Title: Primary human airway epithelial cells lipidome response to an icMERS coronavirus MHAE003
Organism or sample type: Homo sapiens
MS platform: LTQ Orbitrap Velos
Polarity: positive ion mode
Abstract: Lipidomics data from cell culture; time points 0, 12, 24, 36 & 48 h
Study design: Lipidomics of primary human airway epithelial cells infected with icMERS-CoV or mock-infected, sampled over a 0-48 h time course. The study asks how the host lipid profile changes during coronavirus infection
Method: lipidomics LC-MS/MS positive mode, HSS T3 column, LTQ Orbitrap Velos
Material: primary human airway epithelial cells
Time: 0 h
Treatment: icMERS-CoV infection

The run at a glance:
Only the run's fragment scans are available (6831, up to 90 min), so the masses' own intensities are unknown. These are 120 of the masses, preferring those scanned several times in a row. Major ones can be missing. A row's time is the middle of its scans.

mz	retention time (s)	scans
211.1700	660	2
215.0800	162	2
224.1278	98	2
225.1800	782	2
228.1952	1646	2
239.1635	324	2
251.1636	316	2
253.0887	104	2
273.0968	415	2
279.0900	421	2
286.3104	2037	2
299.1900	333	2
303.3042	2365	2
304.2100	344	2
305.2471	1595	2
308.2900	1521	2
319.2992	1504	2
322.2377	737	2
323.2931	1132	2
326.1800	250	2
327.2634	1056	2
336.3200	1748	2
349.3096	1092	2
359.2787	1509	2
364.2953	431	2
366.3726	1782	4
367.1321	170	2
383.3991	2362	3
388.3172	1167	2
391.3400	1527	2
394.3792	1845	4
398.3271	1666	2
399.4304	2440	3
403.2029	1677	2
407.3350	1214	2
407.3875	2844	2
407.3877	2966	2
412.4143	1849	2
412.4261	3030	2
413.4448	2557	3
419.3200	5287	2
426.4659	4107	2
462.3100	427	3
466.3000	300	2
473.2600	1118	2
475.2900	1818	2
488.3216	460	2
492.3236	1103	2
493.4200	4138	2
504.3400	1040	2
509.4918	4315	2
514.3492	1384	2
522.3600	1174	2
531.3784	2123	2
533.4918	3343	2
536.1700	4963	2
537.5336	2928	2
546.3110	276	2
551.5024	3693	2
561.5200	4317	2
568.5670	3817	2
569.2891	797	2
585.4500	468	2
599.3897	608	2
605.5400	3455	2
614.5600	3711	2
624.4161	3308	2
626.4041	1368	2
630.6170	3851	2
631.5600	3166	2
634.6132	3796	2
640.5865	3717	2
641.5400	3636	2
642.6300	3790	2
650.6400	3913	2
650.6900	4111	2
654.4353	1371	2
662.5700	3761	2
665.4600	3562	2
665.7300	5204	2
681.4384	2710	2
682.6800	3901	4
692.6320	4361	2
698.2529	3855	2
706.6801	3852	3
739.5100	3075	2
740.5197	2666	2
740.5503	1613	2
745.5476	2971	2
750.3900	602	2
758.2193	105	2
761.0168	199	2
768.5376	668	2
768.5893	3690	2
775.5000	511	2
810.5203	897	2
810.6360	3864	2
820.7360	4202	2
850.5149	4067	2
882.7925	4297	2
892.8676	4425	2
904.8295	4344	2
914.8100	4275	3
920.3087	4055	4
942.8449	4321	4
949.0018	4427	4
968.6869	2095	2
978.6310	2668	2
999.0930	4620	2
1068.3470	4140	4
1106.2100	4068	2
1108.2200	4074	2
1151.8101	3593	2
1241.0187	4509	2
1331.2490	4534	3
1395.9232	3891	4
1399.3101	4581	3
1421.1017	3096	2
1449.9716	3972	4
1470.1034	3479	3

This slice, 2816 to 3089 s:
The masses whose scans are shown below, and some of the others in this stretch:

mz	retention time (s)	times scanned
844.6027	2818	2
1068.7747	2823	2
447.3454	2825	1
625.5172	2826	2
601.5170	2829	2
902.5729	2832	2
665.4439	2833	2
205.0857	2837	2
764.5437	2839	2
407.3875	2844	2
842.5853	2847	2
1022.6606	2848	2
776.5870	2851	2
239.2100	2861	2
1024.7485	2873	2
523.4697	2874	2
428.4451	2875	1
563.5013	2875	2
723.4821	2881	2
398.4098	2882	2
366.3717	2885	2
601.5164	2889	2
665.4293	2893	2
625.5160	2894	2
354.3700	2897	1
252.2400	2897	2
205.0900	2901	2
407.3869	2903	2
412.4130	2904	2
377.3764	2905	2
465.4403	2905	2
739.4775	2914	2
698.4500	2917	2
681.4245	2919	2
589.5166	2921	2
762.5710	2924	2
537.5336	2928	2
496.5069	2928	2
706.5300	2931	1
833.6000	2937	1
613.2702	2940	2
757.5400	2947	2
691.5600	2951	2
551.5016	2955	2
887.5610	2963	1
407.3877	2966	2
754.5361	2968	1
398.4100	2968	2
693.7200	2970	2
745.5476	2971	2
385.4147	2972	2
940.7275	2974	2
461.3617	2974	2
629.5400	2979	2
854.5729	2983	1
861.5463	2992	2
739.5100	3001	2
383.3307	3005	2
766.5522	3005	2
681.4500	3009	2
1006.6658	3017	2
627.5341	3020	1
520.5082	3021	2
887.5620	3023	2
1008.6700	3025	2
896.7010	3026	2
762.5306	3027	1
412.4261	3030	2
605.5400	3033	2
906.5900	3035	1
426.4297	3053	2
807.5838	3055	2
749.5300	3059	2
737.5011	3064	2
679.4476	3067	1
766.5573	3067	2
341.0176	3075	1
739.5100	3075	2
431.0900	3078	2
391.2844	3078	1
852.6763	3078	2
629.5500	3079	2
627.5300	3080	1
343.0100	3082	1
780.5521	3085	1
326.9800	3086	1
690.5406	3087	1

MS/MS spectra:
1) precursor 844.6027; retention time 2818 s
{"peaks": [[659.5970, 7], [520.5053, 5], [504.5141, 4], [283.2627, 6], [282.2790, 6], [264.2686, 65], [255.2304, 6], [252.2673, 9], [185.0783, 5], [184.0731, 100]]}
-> Likely the lipid PS 40:2 (C46H86NO10P, [M+H]+). A better scan would help confirm this. Estimated probability 0.85.
Annotated peaks:
  184.0731 C5H15NO4P+
  252.2673 C17H34N+
  264.2686 C18H34N+
  282.2790 C18H36NO+
  283.2627 C18H35O2+
  504.5141 C34H66NO+
  659.5970 C43H79O4+

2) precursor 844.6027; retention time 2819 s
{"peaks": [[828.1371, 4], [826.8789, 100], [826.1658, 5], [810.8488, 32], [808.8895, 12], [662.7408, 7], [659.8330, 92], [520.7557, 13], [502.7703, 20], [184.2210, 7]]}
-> Best ion formula, uncertain: C46H87NO10P+. A better scan would help confirm this. Some main peaks are unassigned, so the spectrum may be mixed.

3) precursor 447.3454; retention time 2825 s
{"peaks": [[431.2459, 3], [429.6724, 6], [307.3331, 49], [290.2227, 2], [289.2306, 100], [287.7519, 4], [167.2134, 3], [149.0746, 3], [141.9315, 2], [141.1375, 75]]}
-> Best ion formula, uncertain: C28H47O4+. A better scan would help confirm this. Some main peaks are unassigned, so the spectrum may be mixed.

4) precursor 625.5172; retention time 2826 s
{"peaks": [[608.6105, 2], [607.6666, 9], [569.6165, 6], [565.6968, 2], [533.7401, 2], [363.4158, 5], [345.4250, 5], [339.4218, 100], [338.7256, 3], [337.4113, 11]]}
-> Best ion formula, uncertain: C41H69O4+. Some main peaks are unassigned, so the spectrum may be mixed.

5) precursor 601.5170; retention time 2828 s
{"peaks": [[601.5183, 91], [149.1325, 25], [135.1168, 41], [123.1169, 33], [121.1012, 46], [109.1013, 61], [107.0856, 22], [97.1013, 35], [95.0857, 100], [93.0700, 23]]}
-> Likely formula C39H70O5 ([M+H-H2O]+, ion C39H69O4+). Estimated probability 0.83.
Annotated peaks:
  93.0700 C7H9+
  95.0857 C7H11+
  97.1013 C7H13+
  107.0856 C8H11+
  109.1013 C8H13+
  121.1012 C9H13+
  123.1169 C9H15+
  135.1168 C10H15+
  149.1325 C11H17+
  601.5183 C39H69O4+ precursor

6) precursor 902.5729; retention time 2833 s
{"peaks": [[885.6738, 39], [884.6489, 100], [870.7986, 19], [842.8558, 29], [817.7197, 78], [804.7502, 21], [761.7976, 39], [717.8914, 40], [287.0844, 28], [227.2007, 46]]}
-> Best ion formula, uncertain: C47H85NO13P+. Some main peaks are unassigned, so the spectrum may be mixed.

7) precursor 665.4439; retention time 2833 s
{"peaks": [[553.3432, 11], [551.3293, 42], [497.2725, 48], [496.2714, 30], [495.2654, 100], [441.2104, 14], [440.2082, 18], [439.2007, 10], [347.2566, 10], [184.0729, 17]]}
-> No formula scored well. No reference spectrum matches.

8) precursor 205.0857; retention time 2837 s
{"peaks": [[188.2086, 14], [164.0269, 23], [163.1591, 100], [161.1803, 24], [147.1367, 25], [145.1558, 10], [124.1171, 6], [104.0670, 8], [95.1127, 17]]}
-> Best ion formula, uncertain: C12H13O3+. A better scan would help confirm this. Some main peaks are unassigned, so the spectrum may be mixed.

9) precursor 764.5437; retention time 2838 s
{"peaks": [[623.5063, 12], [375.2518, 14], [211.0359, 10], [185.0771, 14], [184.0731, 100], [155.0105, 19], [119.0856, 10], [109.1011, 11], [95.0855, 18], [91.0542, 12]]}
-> Best ion formula, uncertain: C40H79NO10P+. A better scan would help confirm this. Estimated probability 0.72.
Annotated peaks:
  91.0542 C7H7+
  95.0855 C7H11+
  109.1011 C8H13+
  119.0856 C9H11+
  155.0105 C3H8O5P+
  184.0731 C5H15NO4P+
  211.0359 C6H12O6P+
  375.2518 C23H35O4+

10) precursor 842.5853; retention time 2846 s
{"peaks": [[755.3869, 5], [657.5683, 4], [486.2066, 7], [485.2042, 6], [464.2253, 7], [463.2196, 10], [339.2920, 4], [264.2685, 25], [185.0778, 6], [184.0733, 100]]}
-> Best ion formula, uncertain: C46H85NO10P+. A better scan would help confirm this. Estimated probability 0.66.
Annotated peaks:
  184.0733 C5H15NO4P+
  264.2685 C18H34N+

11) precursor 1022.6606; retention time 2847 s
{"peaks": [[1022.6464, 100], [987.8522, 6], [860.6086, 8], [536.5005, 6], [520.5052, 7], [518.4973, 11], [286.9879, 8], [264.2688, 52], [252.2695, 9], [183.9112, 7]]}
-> Tentatively iGb3Cer d18:1/16:1, CCCCCCCCCC=CCCCCC(=O)NC(COC1OC(CO)C(OC2OC(CO)C(O)C(OC3OC(CO)C(O)C(O)C3O)C2O)C(O)C1O)C(O)C=CCCCCCCCCCCCCC or a related isomer (C52H95NO18, [M+H]+). Estimated probability 0.51. Class: Sphingolipids.
Annotated peaks:
  252.2695 C17H34N+
  264.2688 C18H34N+
  860.6086 C46H86NO13+
Possible structures for C52H95NO18 [M+H]+ (probability):
  iGb3Cer d18:1/16:1, CCCCCCC=CCCCCCCCC(=O)NC(COC1OC(CO)C(OC2OC(CO)C(O)C(OC3OC(CO)C(O)C(O)C3O)C2O)C(O)C1O)C(O)C=CCCCCCCCCCCCCC (0.13)
  CCCCCCC=CCCCCCCCC(=O)NC(COC1OC(CO)C(OC2OC(CO)C(OC3OC(CO)C(O)C(O)C3O)C(O)C2O)C(O)C1O)C(O)C=CCCCCCCCCCCCCC (0.11)
  CCCCC=CCC=CCCCCCCCC(=O)NC(COC1OC(CO)C(OC2OC(CO)C(OC3OC(CO)C(O)C(O)C3O)C(O)C2O)C(O)C1O)C(O)CCCCCCCCCCCCCC (0.06)
  CCCCCCCC=CCCCCCCCC(=O)NC(COC1OC(CO)C(OC2OC(CO)C(OC3OC(CO)C(O)C(O)C3O)C(O)C2O)C(O)C1O)C(O)C=CCCCCCCCCCCCC (0.06)
  not listed (0.64)

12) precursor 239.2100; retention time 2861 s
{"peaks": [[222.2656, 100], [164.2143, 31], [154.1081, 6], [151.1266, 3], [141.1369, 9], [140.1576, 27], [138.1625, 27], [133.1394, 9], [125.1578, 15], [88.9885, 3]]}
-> The ion is C14H27N2O+. A better scan would help confirm this. Some main peaks are unassigned, so the spectrum may be mixed.

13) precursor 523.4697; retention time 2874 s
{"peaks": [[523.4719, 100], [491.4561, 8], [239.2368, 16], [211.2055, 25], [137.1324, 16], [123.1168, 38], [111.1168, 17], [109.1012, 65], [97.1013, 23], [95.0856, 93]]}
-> Best ion formula, uncertain: C33H63O4+.
Annotated peaks:
  95.0856 C7H11+
  97.1013 C7H13+
  109.1012 C8H13+
  111.1168 C8H15+
  123.1168 C9H15+
  137.1324 C10H17+
  211.2055 C14H27O+
  239.2368 C16H31O+
  523.4719 C33H63O4+ precursor

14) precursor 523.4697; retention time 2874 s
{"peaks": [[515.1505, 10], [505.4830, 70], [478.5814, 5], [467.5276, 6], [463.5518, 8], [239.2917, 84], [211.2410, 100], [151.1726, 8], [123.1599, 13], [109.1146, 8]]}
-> The ion is C33H63O4+. A better scan would help confirm this.

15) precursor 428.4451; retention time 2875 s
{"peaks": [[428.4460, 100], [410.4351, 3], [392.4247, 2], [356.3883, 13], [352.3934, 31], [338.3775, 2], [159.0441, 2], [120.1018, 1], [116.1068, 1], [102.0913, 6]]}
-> The ion is C27H58NO2+. Estimated probability 0.97.
Annotated peaks:
  102.0913 C5H12NO+
  338.3775 C23H48N+ (C4H10O2 lost)
  352.3934 C24H50N+ (C3H8O2 lost)
  356.3883 C23H50NO+ (C4H8O lost)
  392.4247 C27H54N+ (2 H2O lost)
  410.4351 C27H56NO+ (H2O lost)
  428.4460 C27H58NO2+ precursor

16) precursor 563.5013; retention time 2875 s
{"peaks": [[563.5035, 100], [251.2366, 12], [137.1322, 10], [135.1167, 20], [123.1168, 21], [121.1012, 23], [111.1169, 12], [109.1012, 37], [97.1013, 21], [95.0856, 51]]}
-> Best ion formula, uncertain: C36H67O4+.
Annotated peaks:
  95.0856 C7H11+
  97.1013 C7H13+
  109.1012 C8H13+
  111.1169 C8H15+
  121.1012 C9H13+
  123.1168 C9H15+
  135.1167 C10H15+
  137.1322 C10H17+
  251.2366 C17H31O+
  563.5035 C36H67O4+ precursor

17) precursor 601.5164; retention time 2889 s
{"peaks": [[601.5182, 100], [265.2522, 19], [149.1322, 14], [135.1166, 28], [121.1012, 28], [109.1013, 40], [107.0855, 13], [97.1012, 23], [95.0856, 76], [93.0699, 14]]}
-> Likely formula C39H70O5 ([M+H-H2O]+, ion C39H69O4+). Estimated probability 0.83.
Annotated peaks:
  93.0699 C7H9+
  95.0856 C7H11+
  97.1012 C7H13+
  107.0855 C8H11+
  109.1013 C8H13+
  121.1012 C9H13+
  135.1166 C10H15+
  149.1322 C11H17+
  265.2522 C18H33O+
  601.5182 C39H69O4+ precursor

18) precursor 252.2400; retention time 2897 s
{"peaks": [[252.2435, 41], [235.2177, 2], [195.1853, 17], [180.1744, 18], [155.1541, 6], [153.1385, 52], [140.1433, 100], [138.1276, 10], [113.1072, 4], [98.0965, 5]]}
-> Likely formula C15H29N3 ([M+H]+, ion C15H30N3+). Estimated probability 0.76.
Annotated peaks:
  98.0965 C6H12N+
  138.1276 C9H16N+
  140.1433 C9H18N+
  153.1385 C9H17N2+ (C6H13N lost)
  155.1541 C9H19N2+ (C6H11N lost)
  180.1744 C12H22N+ (C3H8N2 lost)
  195.1853 C12H23N2+ (C3H7N lost)
  252.2435 C15H30N3+ precursor

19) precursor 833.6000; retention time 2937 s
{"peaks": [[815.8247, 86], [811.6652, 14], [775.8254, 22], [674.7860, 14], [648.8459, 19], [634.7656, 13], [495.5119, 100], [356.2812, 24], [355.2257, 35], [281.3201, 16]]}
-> Best ion formula, uncertain: C44H86N2O10P+. This ion alone may not settle the call.

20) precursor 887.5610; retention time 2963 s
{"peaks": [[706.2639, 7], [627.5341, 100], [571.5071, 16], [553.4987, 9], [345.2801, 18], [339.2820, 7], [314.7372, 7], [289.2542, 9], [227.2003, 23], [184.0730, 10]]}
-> Likely formula C47H83O13P ([M+H]+, ion C47H84O13P+). Estimated probability 0.94. Class: Glycerophospholipids.
Annotated peaks:
  227.2003 C14H27O2+
  345.2801 C23H37O2+
  553.4987 C38H65O2+
  571.5071 C38H67O3+
  627.5341 C41H71O4+

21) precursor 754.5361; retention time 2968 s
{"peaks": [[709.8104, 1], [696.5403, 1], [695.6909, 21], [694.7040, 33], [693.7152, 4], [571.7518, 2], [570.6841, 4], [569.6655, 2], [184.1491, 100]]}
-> Best ion formula, uncertain: C42H77NO8P+. Some main peaks are unassigned, so the spectrum may be mixed.

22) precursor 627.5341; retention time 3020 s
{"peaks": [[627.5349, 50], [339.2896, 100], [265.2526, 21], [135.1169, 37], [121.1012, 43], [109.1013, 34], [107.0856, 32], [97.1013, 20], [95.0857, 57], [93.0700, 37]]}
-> Likely formula C41H72O5 ([M+H-H2O]+, ion C41H71O4+). Estimated probability 0.95. Class: Glycerolipids.
Annotated peaks:
  93.0700 C7H9+
  95.0857 C7H11+
  97.1013 C7H13+
  107.0856 C8H11+
  109.1013 C8H13+
  121.1012 C9H13+
  135.1169 C10H15+
  265.2526 C18H33O+
  339.2896 C21H39O3+
  627.5349 C41H71O4+ precursor

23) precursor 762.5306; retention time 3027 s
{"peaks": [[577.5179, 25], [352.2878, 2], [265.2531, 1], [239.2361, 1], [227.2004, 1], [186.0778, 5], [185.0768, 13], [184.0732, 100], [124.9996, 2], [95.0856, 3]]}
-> Likely formula C40H76NO10P ([M+H]+, ion C40H77NO10P+). Estimated probability 1.00. Class: Glycerophospholipids.
Annotated peaks:
  184.0732 C5H15NO4P+
  577.5179 C37H69O4+

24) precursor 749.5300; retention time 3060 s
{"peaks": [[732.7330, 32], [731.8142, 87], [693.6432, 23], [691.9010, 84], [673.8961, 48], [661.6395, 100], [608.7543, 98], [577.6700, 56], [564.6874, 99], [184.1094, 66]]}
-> Best ion formula, uncertain: C40H78O10P+. This ion alone may not settle the call. Some main peaks are unassigned, so the spectrum may be mixed.

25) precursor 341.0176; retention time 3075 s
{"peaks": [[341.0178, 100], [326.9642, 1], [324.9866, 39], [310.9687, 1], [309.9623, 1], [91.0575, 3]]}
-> Formula candidates: C14H14ClN2O2S2+ 0.20. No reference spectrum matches.

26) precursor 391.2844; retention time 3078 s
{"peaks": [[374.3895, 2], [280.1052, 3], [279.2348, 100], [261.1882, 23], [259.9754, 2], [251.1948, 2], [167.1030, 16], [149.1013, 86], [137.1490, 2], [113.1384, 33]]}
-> Best ion formula, uncertain: C24H39O4+. A better scan would help confirm this. Some main peaks are unassigned, so the spectrum may be mixed.

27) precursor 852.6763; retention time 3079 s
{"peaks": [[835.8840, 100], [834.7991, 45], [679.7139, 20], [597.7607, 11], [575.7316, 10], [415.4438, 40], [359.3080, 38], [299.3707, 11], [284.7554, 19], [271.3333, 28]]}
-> The ion is C46H94NO12+. A better scan would help confirm this. Some main peaks are unassigned, so the spectrum may be mixed.

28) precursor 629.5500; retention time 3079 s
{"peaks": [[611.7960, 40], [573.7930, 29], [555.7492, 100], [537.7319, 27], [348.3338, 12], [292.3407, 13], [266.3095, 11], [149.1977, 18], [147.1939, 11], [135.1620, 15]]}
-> The ion is C41H73O4+. A better scan would help confirm this.

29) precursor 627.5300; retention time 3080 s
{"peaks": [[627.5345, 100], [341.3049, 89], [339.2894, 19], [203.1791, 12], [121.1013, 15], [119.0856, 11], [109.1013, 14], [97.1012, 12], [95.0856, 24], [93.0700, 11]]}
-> Best ion formula, uncertain: C41H71O4+.
Annotated peaks:
  93.0700 C7H9+
  95.0856 C7H11+
  97.1012 C7H13+
  109.1013 C8H13+
  119.0856 C9H11+
  121.1013 C9H13+
  203.1791 C15H23+
  339.2894 C21H39O3+
  341.3049 C21H41O3+
  627.5345 C41H71O4+ precursor

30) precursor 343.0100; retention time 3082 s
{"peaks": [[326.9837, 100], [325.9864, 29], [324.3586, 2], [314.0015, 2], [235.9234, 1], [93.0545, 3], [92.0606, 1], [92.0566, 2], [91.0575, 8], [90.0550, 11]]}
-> Reads as inorganic or metal-containing ion. Estimated probability 0.80.

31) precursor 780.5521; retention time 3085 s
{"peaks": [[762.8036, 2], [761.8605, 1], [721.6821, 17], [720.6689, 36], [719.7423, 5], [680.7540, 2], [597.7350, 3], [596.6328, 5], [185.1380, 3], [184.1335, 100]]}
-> Best ion formula, uncertain: C44H79NO8P+. Estimated probability 0.80. Class: Glycerophospholipids.
Annotated peaks:
  184.1335 C10H18NO2+

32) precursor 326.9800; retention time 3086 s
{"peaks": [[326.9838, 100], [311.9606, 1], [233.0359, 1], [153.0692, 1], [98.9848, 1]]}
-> Reads as inorganic or metal-containing ion. A better scan would help confirm this. Estimated probability 0.78.

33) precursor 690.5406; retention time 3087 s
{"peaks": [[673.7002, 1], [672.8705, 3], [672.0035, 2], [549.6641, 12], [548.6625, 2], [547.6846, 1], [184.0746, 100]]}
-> Level 3: PC O-30:1 | C38H76NO7P | [M+H]+. Sum composition; the individual chains are not resolved.

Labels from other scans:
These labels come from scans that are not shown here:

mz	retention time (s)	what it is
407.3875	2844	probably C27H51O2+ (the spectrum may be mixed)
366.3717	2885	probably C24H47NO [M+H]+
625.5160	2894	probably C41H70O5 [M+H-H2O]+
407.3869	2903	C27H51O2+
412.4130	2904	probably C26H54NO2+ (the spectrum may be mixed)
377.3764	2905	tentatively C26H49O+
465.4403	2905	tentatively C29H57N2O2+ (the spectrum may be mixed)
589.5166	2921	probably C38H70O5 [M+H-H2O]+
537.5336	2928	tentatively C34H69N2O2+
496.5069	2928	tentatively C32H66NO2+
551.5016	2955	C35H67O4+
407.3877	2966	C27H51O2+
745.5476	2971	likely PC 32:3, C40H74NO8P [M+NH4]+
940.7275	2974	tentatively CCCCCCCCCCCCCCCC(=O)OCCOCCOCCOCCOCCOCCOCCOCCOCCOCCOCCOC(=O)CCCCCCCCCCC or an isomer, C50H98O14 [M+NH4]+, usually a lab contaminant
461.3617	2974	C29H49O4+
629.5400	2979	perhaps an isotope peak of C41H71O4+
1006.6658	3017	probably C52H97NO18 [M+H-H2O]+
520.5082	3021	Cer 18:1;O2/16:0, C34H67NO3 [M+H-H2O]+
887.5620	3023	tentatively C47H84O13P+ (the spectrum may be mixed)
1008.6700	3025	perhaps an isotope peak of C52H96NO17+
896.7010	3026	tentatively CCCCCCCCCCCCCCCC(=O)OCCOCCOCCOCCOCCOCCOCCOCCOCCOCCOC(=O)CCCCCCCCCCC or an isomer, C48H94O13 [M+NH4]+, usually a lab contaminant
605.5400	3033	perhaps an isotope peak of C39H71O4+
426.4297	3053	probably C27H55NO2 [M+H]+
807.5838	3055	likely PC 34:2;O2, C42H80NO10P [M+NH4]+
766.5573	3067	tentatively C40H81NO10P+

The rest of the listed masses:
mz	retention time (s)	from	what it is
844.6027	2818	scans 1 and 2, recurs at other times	likely PS 40:2, C46H86NO10P [M+H]+ (perhaps background, or a peak's tail)
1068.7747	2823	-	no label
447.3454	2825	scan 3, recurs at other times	tentatively C28H47O4+ (the spectrum may be mixed) (perhaps background, or a peak's tail)
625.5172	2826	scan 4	tentatively C41H69O4+ (the spectrum may be mixed)
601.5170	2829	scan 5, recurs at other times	probably C39H70O5 [M+H-H2O]+ (perhaps background, or a peak's tail)
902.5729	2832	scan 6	tentatively C47H85NO13P+ (the spectrum may be mixed)
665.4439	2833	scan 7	no label
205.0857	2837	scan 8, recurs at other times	tentatively C12H13O3+ (the spectrum may be mixed) (perhaps background, or a peak's tail)
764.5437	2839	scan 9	tentatively C40H79NO10P+
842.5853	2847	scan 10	tentatively C46H85NO10P+
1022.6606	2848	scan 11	tentatively iGb3Cer d18:1/16:1 or an isomer, C52H95NO18 [M+H]+
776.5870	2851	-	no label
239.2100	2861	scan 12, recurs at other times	probably C14H27N2O+ (the spectrum may be mixed) (perhaps background, or a peak's tail)
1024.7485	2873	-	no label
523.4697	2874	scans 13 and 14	tentatively C33H63O4+
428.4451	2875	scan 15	C27H58NO2+
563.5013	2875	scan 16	tentatively C36H67O4+
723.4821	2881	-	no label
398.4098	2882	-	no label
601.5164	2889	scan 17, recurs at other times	probably C39H70O5 [M+H-H2O]+ (perhaps background, or a peak's tail)
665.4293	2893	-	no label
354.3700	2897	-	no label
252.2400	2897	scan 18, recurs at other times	probably C15H29N3 [M+H]+ (perhaps background, or a peak's tail)
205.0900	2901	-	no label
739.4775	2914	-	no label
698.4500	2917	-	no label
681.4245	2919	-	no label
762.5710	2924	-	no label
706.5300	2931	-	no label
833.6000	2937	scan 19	tentatively C44H86N2O10P+
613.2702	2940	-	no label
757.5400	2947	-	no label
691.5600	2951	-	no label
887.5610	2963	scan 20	probably C47H83O13P [M+H]+
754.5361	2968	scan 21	tentatively C42H77NO8P+ (the spectrum may be mixed)
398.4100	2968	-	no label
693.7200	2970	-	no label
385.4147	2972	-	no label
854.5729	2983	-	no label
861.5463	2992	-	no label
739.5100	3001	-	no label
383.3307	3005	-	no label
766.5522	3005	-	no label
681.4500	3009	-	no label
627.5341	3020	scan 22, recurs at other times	probably C41H72O5 [M+H-H2O]+ (perhaps background, or a peak's tail)
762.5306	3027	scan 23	probably C40H76NO10P [M+H]+
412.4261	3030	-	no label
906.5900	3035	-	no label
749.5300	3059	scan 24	tentatively C40H78O10P+ (the spectrum may be mixed)
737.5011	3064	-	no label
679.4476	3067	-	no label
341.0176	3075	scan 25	no label
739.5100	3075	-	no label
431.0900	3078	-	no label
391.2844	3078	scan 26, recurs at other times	tentatively C24H39O4+ (the spectrum may be mixed) (perhaps background, or a peak's tail)
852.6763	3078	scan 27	probably C46H94NO12+ (the spectrum may be mixed)
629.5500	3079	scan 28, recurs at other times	probably C41H73O4+ (perhaps background, or a peak's tail)
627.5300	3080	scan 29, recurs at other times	tentatively C41H71O4+ (perhaps background, or a peak's tail)
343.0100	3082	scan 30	probably an inorganic or metal-containing ion
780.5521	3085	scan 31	tentatively C44H79NO8P+
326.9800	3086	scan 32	probably an inorganic or metal-containing ion
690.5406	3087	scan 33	PC O-30:1, C38H76NO7P [M+H]+